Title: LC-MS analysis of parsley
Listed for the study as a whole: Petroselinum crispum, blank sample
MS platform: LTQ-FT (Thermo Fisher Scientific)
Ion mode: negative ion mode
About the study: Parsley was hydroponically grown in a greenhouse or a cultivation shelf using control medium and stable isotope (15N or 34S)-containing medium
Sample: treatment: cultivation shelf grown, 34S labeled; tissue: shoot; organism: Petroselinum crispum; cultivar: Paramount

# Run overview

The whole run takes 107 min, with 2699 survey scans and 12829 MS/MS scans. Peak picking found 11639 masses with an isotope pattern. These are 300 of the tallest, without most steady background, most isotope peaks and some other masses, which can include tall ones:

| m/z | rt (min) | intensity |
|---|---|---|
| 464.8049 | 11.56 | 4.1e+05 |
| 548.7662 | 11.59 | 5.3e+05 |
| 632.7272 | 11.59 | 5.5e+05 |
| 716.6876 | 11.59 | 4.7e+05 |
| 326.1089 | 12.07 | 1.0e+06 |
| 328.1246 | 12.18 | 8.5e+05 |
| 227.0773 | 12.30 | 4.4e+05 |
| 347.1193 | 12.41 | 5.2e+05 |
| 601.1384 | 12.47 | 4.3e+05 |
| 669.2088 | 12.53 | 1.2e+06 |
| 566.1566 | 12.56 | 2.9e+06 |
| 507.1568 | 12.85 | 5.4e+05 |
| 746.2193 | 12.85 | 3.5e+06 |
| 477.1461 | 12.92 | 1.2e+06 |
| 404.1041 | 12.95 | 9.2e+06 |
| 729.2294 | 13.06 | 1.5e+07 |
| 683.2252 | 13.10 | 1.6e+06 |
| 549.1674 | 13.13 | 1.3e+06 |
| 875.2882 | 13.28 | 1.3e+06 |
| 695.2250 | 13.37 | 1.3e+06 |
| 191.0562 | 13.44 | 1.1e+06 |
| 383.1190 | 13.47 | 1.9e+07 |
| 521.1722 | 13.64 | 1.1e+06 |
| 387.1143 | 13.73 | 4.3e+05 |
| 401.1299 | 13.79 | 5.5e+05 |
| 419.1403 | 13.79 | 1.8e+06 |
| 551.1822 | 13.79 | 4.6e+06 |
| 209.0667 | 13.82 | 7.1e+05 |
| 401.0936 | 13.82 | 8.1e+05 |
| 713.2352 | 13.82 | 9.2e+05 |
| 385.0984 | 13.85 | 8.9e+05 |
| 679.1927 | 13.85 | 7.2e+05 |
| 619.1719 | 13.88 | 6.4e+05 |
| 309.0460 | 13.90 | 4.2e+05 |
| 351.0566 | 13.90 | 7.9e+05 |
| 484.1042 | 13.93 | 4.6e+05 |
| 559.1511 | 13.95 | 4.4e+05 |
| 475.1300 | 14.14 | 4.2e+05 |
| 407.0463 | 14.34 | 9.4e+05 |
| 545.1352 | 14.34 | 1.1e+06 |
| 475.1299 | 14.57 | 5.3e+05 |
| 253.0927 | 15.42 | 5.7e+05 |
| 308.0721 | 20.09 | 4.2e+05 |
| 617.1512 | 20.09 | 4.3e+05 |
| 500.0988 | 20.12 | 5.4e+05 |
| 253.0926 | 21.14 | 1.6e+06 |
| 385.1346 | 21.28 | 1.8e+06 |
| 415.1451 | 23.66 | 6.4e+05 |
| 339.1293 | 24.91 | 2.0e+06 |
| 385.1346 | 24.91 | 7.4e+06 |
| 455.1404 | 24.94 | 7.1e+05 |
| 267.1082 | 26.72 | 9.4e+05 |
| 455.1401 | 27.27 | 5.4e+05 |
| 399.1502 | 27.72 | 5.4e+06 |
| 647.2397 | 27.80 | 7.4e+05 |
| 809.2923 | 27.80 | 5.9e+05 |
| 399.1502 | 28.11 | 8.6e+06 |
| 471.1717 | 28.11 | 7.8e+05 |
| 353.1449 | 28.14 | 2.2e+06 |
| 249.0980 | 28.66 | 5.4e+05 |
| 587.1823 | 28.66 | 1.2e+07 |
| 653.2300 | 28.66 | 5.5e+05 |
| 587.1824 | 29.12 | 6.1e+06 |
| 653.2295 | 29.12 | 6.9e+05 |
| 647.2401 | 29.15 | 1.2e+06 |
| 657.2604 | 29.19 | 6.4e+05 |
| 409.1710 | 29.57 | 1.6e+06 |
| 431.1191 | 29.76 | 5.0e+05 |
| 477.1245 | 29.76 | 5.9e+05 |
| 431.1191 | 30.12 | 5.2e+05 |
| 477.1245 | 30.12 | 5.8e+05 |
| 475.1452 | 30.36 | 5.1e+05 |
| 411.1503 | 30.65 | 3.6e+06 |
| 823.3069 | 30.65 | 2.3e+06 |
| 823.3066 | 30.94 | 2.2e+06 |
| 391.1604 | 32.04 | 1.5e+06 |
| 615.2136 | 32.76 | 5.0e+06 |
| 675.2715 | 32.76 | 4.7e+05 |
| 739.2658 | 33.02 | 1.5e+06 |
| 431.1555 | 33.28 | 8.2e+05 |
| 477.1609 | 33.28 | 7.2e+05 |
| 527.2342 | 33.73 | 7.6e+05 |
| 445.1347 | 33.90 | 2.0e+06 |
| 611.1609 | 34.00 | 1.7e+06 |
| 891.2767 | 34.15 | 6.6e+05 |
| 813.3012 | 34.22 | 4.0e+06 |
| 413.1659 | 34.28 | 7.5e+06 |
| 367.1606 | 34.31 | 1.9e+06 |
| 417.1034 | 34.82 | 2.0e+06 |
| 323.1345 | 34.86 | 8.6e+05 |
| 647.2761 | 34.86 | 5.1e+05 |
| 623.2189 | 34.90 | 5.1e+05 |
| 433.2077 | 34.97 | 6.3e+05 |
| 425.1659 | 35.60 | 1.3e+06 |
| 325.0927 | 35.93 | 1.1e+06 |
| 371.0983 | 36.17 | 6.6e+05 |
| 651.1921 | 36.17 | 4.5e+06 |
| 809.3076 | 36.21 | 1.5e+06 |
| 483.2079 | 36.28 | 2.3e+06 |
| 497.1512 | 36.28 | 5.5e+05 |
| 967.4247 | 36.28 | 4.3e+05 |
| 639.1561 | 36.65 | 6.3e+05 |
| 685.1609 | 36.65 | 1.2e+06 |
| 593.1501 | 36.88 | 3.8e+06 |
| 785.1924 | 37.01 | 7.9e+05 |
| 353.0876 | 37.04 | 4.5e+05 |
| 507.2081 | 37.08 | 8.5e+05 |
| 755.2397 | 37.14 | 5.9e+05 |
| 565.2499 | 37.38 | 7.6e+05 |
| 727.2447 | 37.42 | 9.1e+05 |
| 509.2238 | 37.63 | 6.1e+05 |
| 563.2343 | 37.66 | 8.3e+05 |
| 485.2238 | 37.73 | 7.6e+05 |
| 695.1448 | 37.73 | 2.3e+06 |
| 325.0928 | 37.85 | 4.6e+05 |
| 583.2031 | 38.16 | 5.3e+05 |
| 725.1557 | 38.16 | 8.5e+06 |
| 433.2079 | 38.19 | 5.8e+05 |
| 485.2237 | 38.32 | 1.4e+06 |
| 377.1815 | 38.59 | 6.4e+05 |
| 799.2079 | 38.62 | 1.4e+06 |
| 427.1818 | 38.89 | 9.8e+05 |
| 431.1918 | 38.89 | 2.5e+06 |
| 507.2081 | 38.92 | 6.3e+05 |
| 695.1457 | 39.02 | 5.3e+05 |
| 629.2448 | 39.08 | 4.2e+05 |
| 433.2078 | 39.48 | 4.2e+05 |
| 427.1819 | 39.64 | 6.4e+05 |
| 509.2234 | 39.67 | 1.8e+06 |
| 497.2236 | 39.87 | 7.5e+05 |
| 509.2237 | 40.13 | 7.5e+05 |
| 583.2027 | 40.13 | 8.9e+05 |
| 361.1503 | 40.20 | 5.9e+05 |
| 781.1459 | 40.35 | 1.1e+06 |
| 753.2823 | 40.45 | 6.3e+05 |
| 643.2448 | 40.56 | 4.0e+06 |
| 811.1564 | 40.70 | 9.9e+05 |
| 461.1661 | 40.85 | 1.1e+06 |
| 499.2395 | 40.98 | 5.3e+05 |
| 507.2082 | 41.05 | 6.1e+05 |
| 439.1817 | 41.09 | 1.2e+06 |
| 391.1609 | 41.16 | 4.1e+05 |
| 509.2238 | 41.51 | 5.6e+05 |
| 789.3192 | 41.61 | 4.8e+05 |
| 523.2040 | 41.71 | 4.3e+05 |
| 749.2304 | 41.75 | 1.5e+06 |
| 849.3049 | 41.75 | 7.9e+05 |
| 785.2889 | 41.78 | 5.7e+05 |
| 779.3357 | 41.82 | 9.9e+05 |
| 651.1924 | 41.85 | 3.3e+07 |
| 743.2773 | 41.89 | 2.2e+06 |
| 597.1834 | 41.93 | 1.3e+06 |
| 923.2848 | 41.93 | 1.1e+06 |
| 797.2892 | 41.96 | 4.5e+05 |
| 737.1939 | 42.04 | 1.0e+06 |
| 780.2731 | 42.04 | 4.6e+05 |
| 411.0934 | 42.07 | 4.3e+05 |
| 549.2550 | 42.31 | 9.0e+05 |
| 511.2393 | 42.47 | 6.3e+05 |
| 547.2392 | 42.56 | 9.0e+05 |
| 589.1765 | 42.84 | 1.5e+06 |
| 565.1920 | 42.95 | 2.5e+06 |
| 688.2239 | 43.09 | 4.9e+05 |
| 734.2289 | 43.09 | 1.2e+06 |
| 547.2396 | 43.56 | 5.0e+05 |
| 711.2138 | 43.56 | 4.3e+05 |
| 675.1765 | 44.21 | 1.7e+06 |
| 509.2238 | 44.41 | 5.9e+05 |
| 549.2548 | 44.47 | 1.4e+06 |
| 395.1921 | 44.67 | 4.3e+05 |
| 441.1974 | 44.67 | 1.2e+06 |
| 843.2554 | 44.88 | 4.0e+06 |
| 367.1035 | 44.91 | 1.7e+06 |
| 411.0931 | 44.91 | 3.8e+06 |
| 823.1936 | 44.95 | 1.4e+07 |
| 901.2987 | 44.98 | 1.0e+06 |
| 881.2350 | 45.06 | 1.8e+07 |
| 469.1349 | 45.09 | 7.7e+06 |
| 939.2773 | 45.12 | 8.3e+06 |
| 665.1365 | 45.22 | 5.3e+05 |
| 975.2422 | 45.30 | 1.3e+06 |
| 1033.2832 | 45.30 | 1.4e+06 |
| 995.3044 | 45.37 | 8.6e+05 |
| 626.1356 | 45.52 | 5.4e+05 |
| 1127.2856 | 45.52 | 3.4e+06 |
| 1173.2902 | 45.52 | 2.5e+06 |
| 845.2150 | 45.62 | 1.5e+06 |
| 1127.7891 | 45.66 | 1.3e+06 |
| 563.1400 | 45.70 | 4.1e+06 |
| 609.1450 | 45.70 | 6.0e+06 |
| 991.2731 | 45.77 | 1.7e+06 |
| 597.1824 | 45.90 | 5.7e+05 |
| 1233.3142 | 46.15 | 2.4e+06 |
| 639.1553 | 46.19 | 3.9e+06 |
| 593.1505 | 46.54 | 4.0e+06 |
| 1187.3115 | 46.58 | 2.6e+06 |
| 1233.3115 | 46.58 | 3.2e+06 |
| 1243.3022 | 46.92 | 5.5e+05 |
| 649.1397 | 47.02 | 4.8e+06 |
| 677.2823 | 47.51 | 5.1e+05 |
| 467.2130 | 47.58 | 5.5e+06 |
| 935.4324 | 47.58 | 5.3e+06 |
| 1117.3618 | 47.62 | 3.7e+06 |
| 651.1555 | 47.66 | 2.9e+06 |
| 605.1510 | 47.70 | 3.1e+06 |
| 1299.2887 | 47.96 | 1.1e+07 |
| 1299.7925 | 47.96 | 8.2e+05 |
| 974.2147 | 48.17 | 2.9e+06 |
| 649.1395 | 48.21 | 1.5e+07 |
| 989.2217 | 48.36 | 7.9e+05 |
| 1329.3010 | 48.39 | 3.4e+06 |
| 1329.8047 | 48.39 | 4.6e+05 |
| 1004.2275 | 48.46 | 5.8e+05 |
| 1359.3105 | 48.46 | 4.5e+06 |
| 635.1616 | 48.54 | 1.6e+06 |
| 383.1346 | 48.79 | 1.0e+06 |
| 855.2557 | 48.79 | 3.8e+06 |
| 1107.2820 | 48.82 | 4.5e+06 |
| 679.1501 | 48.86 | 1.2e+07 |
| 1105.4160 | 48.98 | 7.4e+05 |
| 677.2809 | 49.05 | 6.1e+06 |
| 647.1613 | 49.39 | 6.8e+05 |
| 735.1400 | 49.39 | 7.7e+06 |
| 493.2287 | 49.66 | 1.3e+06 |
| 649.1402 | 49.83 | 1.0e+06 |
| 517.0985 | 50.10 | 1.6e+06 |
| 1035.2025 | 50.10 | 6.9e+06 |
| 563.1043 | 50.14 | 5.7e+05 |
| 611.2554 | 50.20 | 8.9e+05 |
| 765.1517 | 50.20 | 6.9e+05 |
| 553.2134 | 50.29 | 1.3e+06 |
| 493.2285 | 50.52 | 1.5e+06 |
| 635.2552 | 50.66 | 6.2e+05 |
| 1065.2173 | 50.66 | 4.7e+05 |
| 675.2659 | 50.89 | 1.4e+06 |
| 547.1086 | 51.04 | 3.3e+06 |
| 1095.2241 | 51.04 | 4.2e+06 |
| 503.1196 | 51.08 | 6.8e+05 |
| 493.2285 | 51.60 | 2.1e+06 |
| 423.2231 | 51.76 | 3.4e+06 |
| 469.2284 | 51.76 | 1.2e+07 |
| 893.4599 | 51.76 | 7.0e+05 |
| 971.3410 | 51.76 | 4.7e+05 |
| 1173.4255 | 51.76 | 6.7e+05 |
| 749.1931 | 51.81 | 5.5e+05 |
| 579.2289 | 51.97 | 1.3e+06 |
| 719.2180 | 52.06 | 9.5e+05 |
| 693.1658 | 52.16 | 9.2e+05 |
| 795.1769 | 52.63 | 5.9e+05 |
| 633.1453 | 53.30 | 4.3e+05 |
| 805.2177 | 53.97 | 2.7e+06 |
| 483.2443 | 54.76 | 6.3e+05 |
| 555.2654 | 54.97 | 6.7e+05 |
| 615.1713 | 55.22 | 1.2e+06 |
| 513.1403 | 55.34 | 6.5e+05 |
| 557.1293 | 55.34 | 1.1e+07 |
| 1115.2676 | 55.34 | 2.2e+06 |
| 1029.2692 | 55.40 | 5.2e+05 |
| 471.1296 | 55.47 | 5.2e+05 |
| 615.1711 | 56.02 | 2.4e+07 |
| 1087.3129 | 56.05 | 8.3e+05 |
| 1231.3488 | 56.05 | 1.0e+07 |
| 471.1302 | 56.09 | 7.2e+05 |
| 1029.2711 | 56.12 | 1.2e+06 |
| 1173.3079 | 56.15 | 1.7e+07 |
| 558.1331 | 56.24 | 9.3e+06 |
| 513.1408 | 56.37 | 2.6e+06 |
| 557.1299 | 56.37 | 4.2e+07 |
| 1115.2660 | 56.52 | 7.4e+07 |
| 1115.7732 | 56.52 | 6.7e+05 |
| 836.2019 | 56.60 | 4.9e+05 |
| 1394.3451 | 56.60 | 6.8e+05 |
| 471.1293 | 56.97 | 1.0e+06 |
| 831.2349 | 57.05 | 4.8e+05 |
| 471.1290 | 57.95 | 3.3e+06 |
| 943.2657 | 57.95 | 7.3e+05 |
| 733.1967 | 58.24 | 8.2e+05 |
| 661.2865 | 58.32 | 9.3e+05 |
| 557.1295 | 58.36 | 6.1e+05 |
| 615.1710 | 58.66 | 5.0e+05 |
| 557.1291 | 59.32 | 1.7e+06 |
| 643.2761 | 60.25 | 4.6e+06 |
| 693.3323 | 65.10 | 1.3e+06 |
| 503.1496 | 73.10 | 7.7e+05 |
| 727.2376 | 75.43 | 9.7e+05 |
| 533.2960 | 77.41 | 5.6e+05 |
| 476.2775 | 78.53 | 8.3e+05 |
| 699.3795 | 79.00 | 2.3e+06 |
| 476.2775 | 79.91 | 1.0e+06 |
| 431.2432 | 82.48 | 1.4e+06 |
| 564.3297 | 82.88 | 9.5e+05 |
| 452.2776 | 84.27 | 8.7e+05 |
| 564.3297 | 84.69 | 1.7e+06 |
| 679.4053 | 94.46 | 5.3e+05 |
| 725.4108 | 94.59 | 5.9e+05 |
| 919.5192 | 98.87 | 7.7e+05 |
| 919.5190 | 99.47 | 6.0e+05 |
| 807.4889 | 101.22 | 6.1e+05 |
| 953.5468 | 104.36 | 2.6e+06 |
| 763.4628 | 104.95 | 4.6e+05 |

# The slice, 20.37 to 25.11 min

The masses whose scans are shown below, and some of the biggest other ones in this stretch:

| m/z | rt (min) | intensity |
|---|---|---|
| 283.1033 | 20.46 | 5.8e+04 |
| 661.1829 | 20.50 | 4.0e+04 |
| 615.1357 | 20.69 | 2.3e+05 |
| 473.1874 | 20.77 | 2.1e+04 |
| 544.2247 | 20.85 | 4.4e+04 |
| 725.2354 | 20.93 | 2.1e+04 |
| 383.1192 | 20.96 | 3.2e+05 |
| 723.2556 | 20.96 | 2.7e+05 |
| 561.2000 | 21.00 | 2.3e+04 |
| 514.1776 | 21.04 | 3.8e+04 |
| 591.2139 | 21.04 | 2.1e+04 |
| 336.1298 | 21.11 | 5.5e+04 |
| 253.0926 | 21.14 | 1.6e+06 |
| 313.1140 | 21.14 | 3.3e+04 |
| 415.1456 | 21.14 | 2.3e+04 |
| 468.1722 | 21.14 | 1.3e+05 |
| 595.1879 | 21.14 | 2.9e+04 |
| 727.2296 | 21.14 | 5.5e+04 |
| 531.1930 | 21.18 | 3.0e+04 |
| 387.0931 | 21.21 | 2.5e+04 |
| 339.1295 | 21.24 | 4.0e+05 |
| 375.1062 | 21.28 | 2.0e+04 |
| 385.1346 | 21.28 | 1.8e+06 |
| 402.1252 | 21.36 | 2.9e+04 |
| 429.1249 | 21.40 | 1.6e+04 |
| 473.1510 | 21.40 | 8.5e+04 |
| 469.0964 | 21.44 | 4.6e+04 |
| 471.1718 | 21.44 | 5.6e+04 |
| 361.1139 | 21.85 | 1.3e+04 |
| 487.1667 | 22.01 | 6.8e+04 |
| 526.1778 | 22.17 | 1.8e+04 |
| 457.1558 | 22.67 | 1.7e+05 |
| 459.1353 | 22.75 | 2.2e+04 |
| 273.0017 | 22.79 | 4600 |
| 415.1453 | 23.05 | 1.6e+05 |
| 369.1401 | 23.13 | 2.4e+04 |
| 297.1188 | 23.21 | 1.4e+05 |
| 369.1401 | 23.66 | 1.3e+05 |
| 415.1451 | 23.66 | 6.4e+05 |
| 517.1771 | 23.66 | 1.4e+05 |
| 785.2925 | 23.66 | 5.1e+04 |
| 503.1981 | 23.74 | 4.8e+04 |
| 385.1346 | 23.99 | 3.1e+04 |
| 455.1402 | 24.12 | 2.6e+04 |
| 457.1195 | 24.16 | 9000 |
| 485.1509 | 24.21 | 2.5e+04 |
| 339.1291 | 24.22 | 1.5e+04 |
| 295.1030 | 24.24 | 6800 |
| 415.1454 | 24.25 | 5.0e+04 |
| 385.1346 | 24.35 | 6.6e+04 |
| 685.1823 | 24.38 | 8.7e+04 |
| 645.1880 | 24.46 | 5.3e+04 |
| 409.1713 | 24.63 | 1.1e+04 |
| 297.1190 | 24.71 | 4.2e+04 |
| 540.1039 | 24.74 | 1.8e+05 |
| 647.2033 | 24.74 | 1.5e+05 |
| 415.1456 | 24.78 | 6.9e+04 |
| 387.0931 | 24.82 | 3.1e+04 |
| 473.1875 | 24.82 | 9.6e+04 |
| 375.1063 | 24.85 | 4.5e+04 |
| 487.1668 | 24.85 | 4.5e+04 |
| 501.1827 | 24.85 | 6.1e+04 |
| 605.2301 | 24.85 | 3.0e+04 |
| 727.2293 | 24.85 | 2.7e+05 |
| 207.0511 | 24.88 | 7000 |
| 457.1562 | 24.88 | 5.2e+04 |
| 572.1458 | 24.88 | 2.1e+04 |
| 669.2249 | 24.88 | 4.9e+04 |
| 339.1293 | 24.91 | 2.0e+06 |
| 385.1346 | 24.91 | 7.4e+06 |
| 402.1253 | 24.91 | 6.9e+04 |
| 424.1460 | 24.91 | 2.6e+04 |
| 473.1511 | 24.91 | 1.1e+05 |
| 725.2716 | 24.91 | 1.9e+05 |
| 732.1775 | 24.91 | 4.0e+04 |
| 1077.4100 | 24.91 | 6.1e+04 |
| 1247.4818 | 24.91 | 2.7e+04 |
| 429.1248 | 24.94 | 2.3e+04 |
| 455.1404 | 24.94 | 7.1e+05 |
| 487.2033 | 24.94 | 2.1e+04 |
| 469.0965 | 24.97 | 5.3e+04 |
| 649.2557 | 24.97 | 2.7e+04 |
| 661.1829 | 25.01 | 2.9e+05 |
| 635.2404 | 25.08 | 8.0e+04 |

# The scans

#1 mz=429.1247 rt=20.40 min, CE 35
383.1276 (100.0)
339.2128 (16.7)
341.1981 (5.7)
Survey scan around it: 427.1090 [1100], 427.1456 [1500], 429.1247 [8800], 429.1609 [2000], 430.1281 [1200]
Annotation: Ranked ion formulas (unconfirmed): C19H27O7P2-, score 0.10.

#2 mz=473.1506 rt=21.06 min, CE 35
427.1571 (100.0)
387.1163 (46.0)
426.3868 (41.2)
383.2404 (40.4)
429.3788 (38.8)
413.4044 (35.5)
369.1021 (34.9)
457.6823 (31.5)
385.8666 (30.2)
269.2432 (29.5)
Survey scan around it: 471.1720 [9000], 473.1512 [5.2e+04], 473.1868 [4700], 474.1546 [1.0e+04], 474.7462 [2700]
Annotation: Best ion formula, uncertain: C17H29O15-. Some main peaks are unassigned, so the spectrum may be mixed.

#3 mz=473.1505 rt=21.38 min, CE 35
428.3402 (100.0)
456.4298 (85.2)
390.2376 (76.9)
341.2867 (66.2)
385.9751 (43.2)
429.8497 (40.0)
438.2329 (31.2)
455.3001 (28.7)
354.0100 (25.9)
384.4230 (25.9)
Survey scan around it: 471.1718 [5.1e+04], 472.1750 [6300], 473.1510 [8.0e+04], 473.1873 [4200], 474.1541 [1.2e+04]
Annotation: Best ion formula, uncertain: C17H29O15-. Some main peaks are unassigned, so the spectrum may be mixed.

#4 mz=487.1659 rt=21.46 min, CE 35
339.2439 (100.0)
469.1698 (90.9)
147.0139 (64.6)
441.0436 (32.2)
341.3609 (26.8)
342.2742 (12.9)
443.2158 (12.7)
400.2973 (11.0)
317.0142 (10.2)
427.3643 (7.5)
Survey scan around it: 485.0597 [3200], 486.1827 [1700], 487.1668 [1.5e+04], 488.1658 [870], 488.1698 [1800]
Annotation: Best ion formula, uncertain: C18H31O15-. A better scan would help confirm this. Some main peaks are unassigned, so the spectrum may be mixed.

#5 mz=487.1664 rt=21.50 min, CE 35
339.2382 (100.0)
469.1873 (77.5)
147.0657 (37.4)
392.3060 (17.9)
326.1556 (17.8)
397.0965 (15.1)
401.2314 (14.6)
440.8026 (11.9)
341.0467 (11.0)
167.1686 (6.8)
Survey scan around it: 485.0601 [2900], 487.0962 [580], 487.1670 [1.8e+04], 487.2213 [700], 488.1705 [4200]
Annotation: Best ion formula, uncertain: C18H31O15-. Some main peaks are unassigned, so the spectrum may be mixed.

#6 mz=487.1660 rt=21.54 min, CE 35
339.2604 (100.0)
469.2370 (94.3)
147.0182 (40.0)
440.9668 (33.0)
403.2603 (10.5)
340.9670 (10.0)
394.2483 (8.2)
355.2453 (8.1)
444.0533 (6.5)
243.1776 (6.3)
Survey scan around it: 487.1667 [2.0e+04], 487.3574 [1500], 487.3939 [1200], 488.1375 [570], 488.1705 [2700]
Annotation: Best ion formula, uncertain: C18H31O15-. A better scan would help confirm this. Some main peaks are unassigned, so the spectrum may be mixed.

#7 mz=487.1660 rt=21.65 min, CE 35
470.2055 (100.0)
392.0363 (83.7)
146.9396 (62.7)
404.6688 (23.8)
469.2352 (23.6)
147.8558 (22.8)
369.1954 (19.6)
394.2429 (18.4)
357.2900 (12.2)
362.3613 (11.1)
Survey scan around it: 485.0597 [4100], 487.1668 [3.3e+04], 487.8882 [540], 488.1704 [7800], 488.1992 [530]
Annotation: Best ion formula, uncertain: C18H31O15-. A better scan would help confirm this. Some main peaks are unassigned, so the spectrum may be mixed.

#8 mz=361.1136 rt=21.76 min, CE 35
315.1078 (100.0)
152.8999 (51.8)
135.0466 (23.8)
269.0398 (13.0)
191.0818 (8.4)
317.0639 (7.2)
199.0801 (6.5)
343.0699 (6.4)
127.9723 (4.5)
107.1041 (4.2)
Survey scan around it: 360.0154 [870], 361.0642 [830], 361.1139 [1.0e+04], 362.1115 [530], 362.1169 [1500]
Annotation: Best ion formula, uncertain: C15H21O10-.
Annotated peaks:
m/z 315.1078 C14H19O8-

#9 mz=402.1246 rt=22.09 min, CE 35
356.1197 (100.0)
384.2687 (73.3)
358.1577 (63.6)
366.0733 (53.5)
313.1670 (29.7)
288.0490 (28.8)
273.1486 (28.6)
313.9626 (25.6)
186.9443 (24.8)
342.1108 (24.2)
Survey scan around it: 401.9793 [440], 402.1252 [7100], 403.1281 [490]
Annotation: Losses from the precursor: CH2O2 to 356.1197.

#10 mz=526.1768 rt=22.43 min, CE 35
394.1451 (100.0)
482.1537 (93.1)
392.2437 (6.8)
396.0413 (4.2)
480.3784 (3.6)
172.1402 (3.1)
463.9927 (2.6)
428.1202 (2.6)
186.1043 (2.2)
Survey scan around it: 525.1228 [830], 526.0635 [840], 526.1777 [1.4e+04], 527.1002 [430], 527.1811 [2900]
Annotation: Ranked ion formulas (unconfirmed): C33H24N3O4-, score 0.41.

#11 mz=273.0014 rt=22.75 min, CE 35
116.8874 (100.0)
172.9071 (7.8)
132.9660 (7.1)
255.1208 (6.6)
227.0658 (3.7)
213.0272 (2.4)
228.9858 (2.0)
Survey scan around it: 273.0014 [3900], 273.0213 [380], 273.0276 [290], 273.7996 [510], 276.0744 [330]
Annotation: Reads as inorganic or metal-containing ion.

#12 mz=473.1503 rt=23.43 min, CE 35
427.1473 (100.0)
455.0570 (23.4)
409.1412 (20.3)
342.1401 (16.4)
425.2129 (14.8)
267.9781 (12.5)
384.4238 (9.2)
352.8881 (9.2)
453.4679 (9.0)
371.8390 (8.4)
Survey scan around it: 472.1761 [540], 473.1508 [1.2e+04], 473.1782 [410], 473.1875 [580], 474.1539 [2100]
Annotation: Best ion formula, uncertain: C17H29O15-.
Annotated peaks:
m/z 427.1473 C16H27O13-

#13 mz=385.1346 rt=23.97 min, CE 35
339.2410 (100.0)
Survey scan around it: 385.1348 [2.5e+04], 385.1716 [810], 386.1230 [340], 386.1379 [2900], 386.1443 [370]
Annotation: Best ion formula, uncertain: C14H25O12-. This ion alone may not settle the call. Some main peaks are unassigned, so the spectrum may be mixed.

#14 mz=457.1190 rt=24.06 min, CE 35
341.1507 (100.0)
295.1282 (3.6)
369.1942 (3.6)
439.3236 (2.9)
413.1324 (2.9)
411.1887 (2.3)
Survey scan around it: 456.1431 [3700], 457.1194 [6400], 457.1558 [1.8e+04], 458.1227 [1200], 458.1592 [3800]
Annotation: Ranked ion formulas (unconfirmed): C21H21N4O6S-, score 0.10. The spectrum may be mixed.

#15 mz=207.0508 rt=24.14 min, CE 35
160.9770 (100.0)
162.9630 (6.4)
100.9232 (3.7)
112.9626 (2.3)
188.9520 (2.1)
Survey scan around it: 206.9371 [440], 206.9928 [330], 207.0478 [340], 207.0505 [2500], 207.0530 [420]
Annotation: Best ion formula, uncertain: C7H11O7-. Some main peaks are unassigned, so the spectrum may be mixed.

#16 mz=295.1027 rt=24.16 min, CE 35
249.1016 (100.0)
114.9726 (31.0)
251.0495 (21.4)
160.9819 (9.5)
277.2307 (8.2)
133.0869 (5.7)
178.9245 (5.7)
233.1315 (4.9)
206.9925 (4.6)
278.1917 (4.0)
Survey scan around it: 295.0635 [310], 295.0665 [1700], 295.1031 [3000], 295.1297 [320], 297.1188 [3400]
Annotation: Composition C11H19O9-; not identified further. A better scan would help confirm this.

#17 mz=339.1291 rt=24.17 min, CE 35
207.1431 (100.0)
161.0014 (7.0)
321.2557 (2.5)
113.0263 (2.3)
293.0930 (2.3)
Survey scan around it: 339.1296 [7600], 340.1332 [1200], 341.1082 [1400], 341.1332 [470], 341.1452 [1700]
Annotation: Best ion formula, uncertain: C13H23O10-. A better scan would help confirm this. Some main peaks are unassigned, so the spectrum may be mixed.

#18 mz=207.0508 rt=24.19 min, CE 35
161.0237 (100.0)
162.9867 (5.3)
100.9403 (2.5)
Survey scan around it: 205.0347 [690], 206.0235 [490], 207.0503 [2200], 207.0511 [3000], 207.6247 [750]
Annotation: Best ion formula, uncertain: C7H11O7-. This ion alone may not settle the call. Some main peaks are unassigned, so the spectrum may be mixed.

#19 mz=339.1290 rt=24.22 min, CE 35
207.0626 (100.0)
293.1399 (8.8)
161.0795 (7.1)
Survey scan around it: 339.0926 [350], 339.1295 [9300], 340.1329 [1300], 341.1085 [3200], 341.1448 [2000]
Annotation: Best ion formula, uncertain: C13H23O10-. A better scan would help confirm this. Some main peaks are unassigned, so the spectrum may be mixed.

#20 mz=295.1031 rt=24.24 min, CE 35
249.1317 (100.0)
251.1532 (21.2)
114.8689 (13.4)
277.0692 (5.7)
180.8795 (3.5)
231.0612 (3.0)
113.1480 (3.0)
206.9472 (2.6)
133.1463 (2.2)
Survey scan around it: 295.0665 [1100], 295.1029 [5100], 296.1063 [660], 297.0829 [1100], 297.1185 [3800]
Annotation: Composition C11H19O9-; not identified further. A better scan would help confirm this. Some main peaks are unassigned, so the spectrum may be mixed.

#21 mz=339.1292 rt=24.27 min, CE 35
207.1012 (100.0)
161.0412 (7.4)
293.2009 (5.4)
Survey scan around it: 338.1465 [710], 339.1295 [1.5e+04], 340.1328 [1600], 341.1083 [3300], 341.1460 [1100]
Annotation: Best ion formula, uncertain: C13H23O10-. A better scan would help confirm this.

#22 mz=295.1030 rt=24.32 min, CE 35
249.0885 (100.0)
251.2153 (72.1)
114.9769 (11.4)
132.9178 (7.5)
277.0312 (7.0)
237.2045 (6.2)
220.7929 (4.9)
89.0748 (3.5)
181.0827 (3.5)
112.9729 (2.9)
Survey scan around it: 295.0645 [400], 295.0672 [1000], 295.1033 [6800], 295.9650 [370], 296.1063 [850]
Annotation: Composition C11H19O9-; not identified further. A better scan would help confirm this. Some main peaks are unassigned, so the spectrum may be mixed.

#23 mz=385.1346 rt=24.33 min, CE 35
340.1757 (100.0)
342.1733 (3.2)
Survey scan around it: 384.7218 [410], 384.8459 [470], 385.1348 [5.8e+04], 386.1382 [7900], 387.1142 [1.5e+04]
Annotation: Best ion formula, uncertain: C14H25O12-. This ion alone may not settle the call. Some main peaks are unassigned, so the spectrum may be mixed.

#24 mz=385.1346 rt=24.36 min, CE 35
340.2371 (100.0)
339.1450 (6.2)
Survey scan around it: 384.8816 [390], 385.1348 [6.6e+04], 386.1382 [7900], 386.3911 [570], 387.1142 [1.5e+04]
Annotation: Best ion formula, uncertain: C14H25O12-. This ion alone may not settle the call. Some main peaks are unassigned, so the spectrum may be mixed.

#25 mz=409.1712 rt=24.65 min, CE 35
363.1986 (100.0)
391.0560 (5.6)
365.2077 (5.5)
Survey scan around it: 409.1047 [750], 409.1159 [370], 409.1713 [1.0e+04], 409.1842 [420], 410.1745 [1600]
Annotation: Best ion formula, uncertain: C17H29O11-. A better scan would help confirm this. Some main peaks are unassigned, so the spectrum may be mixed.

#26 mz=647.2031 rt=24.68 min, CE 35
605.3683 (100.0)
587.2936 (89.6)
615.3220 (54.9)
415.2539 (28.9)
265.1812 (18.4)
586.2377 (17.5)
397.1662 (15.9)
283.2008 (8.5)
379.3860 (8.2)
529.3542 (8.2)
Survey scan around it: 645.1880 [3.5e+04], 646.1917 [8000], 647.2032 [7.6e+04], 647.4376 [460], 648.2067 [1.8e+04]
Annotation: Best ion formula, uncertain: C24H39O20-. Some main peaks are unassigned, so the spectrum may be mixed.

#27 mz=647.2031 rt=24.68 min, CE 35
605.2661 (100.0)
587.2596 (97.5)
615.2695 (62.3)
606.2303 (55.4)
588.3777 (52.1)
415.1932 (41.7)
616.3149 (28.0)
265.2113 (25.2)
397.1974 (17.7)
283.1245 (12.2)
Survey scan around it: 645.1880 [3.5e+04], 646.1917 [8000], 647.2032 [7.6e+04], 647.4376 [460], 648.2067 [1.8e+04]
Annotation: Best ion formula, uncertain: C24H39O20-. A better scan would help confirm this. Some main peaks are unassigned, so the spectrum may be mixed.

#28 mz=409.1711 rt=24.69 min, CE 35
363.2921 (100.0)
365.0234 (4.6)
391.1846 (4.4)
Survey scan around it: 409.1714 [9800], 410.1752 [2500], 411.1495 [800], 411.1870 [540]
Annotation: Best ion formula, uncertain: C17H29O11-. A better scan would help confirm this. Some main peaks are unassigned, so the spectrum may be mixed.

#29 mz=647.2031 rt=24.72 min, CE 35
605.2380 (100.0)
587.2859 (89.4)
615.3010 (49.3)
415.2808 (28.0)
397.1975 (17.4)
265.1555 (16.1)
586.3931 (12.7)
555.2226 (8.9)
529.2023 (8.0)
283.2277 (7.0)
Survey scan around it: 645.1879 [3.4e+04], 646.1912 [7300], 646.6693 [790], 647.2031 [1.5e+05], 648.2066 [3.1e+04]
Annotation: Best ion formula, uncertain: C24H39O20-. A better scan would help confirm this. Some main peaks are unassigned, so the spectrum may be mixed.

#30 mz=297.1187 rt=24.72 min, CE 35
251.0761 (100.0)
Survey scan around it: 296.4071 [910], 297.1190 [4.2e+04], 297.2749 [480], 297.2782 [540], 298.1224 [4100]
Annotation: Best ion formula, uncertain: C11H21O9-. A better scan would help confirm this.

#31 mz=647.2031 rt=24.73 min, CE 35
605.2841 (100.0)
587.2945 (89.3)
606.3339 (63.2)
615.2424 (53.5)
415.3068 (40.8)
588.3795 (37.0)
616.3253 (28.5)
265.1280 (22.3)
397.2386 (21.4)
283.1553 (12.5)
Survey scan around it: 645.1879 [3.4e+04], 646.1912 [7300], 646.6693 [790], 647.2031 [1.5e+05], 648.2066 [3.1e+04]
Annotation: Best ion formula, uncertain: C24H39O20-. Some main peaks are unassigned, so the spectrum may be mixed.

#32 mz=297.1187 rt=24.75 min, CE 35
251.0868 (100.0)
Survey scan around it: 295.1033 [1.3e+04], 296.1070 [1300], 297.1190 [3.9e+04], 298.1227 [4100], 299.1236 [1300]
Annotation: Best ion formula, uncertain: C11H21O9-. A better scan would help confirm this. Some main peaks are unassigned, so the spectrum may be mixed.

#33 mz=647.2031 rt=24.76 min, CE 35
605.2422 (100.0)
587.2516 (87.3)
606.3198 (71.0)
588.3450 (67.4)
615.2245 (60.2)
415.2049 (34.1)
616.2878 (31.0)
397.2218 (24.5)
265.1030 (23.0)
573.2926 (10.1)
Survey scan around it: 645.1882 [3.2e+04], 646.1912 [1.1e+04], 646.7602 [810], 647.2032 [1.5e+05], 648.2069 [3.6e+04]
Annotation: Best ion formula, uncertain: C24H39O20-. A better scan would help confirm this. Some main peaks are unassigned, so the spectrum may be mixed.

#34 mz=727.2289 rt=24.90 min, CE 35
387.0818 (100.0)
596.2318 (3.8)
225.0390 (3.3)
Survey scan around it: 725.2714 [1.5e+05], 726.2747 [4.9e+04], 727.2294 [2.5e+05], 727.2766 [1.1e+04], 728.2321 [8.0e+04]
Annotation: Ranked ion formulas (unconfirmed): C23H44N4O20P-, score 0.08.

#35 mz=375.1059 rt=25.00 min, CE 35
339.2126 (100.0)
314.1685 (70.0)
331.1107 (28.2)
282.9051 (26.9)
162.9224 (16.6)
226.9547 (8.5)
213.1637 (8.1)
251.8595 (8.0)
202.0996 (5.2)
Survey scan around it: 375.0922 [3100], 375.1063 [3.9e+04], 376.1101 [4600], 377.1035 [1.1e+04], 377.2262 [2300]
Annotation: Best ion formula, uncertain: C13H24ClO10-. This ion alone may not settle the call. Some main peaks are unassigned, so the spectrum may be mixed.

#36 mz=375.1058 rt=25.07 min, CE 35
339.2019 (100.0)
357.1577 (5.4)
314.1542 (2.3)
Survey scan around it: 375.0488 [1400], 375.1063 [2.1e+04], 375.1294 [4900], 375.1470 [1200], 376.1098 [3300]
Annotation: Best ion formula, uncertain: C13H24ClO10-. This ion alone may not settle the call. Some main peaks are unassigned, so the spectrum may be mixed.

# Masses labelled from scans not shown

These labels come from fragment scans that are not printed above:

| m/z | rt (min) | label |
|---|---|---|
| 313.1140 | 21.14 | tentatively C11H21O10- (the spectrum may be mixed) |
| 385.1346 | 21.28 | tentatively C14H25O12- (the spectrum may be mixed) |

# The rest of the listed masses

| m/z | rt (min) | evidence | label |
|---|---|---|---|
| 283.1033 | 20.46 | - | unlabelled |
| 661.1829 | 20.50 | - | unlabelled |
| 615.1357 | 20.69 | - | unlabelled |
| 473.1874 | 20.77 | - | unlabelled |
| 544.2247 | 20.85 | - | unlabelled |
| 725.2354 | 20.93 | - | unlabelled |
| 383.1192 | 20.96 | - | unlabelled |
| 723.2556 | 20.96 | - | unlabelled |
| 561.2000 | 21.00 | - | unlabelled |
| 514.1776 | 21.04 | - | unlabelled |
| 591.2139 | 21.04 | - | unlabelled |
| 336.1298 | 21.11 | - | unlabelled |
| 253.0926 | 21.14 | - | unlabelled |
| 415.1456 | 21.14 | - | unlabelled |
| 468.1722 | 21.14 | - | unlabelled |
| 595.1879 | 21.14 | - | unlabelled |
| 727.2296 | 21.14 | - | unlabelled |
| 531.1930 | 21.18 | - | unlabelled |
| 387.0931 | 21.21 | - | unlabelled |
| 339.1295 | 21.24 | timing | probably [M-H]- of the molecule that gives 385.1346 (tentatively C13H24O10) |
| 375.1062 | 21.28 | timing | probably [M+Cl]- of the molecule that gives 385.1346 (tentatively C13H24O10) |
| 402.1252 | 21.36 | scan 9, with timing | probably [M+NO3]- of the molecule that gives 385.1346 (tentatively C13H24O10) |
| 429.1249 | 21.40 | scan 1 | unlabelled |
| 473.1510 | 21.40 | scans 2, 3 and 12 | tentatively C17H29O15- (the spectrum may be mixed) |
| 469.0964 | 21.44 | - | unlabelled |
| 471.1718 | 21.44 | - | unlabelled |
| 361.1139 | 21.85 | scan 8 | tentatively C15H21O10- |
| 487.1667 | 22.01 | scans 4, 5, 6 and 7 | tentatively C18H31O15- (the spectrum may be mixed) |
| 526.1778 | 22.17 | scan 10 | unlabelled |
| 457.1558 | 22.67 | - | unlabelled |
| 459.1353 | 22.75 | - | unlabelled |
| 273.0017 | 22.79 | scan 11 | probably an inorganic or metal-containing ion |
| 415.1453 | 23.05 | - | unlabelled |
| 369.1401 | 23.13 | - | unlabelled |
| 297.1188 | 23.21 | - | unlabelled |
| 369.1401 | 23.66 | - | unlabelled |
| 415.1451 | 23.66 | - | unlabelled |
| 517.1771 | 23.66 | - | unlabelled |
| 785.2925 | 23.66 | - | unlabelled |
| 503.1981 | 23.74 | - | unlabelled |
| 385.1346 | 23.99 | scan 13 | tentatively C14H25O12- (the spectrum may be mixed) |
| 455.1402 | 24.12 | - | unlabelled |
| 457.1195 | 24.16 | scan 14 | unlabelled |
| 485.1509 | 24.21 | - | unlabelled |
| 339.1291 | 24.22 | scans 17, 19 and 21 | tentatively C13H23O10- (the spectrum may be mixed) |
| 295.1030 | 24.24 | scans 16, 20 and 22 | probably C11H19O9- |
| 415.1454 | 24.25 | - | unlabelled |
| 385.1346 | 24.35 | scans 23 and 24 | tentatively C14H25O12- (the spectrum may be mixed) |
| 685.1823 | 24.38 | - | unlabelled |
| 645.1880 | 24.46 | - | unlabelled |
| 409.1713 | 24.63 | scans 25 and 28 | tentatively C17H29O11- (the spectrum may be mixed) |
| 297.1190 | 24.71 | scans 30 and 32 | tentatively C11H21O9- |
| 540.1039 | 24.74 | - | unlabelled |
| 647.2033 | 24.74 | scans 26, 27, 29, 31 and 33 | tentatively C24H39O20- (the spectrum may be mixed) |
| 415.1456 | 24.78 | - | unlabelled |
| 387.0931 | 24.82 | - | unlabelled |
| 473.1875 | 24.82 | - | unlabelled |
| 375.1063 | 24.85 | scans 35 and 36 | tentatively C13H24ClO10- (the spectrum may be mixed), which with 339.1293, 385.1346 and 402.1253 fits [M+Cl]- of C13H24O10 |
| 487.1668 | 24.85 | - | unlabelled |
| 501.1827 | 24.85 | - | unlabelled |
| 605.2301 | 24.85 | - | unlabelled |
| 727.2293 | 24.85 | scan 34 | unlabelled |
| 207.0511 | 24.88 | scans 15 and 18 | tentatively C7H11O7- (the spectrum may be mixed) |
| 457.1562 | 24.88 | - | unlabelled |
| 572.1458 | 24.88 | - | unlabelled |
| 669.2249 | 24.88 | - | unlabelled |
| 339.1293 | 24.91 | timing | probably [M-H]- of the molecule that gives 375.1063 (tentatively C13H24O10) |
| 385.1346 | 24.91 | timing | probably [M+HCOO]- of the molecule that gives 375.1063 (tentatively C13H24O10) |
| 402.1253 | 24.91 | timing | probably [M+NO3]- of the molecule that gives 375.1063 (tentatively C13H24O10) |
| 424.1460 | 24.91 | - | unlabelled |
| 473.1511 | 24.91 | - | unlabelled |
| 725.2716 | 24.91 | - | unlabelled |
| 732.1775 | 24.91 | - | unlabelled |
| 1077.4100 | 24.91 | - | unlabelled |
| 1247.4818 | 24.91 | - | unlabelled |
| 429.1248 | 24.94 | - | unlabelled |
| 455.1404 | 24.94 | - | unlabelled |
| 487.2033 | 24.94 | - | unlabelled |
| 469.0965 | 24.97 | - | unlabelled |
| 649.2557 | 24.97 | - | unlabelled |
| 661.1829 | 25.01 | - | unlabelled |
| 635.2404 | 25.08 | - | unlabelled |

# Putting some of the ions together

- At 21.28 min, 4 masses probably come from one molecule, C13H24O10: 385.1346 [M+HCOO]-, 339.1295 [M-H]-, 375.1062 [M+Cl]- and 402.1252 [M+NO3]-.
- At 24.85 min, 4 masses probably come from one molecule, C13H24O10: 375.1063 [M+Cl]-, 339.1293 [M-H]-, 385.1346 [M+HCOO]- and 402.1253 [M+NO3]-.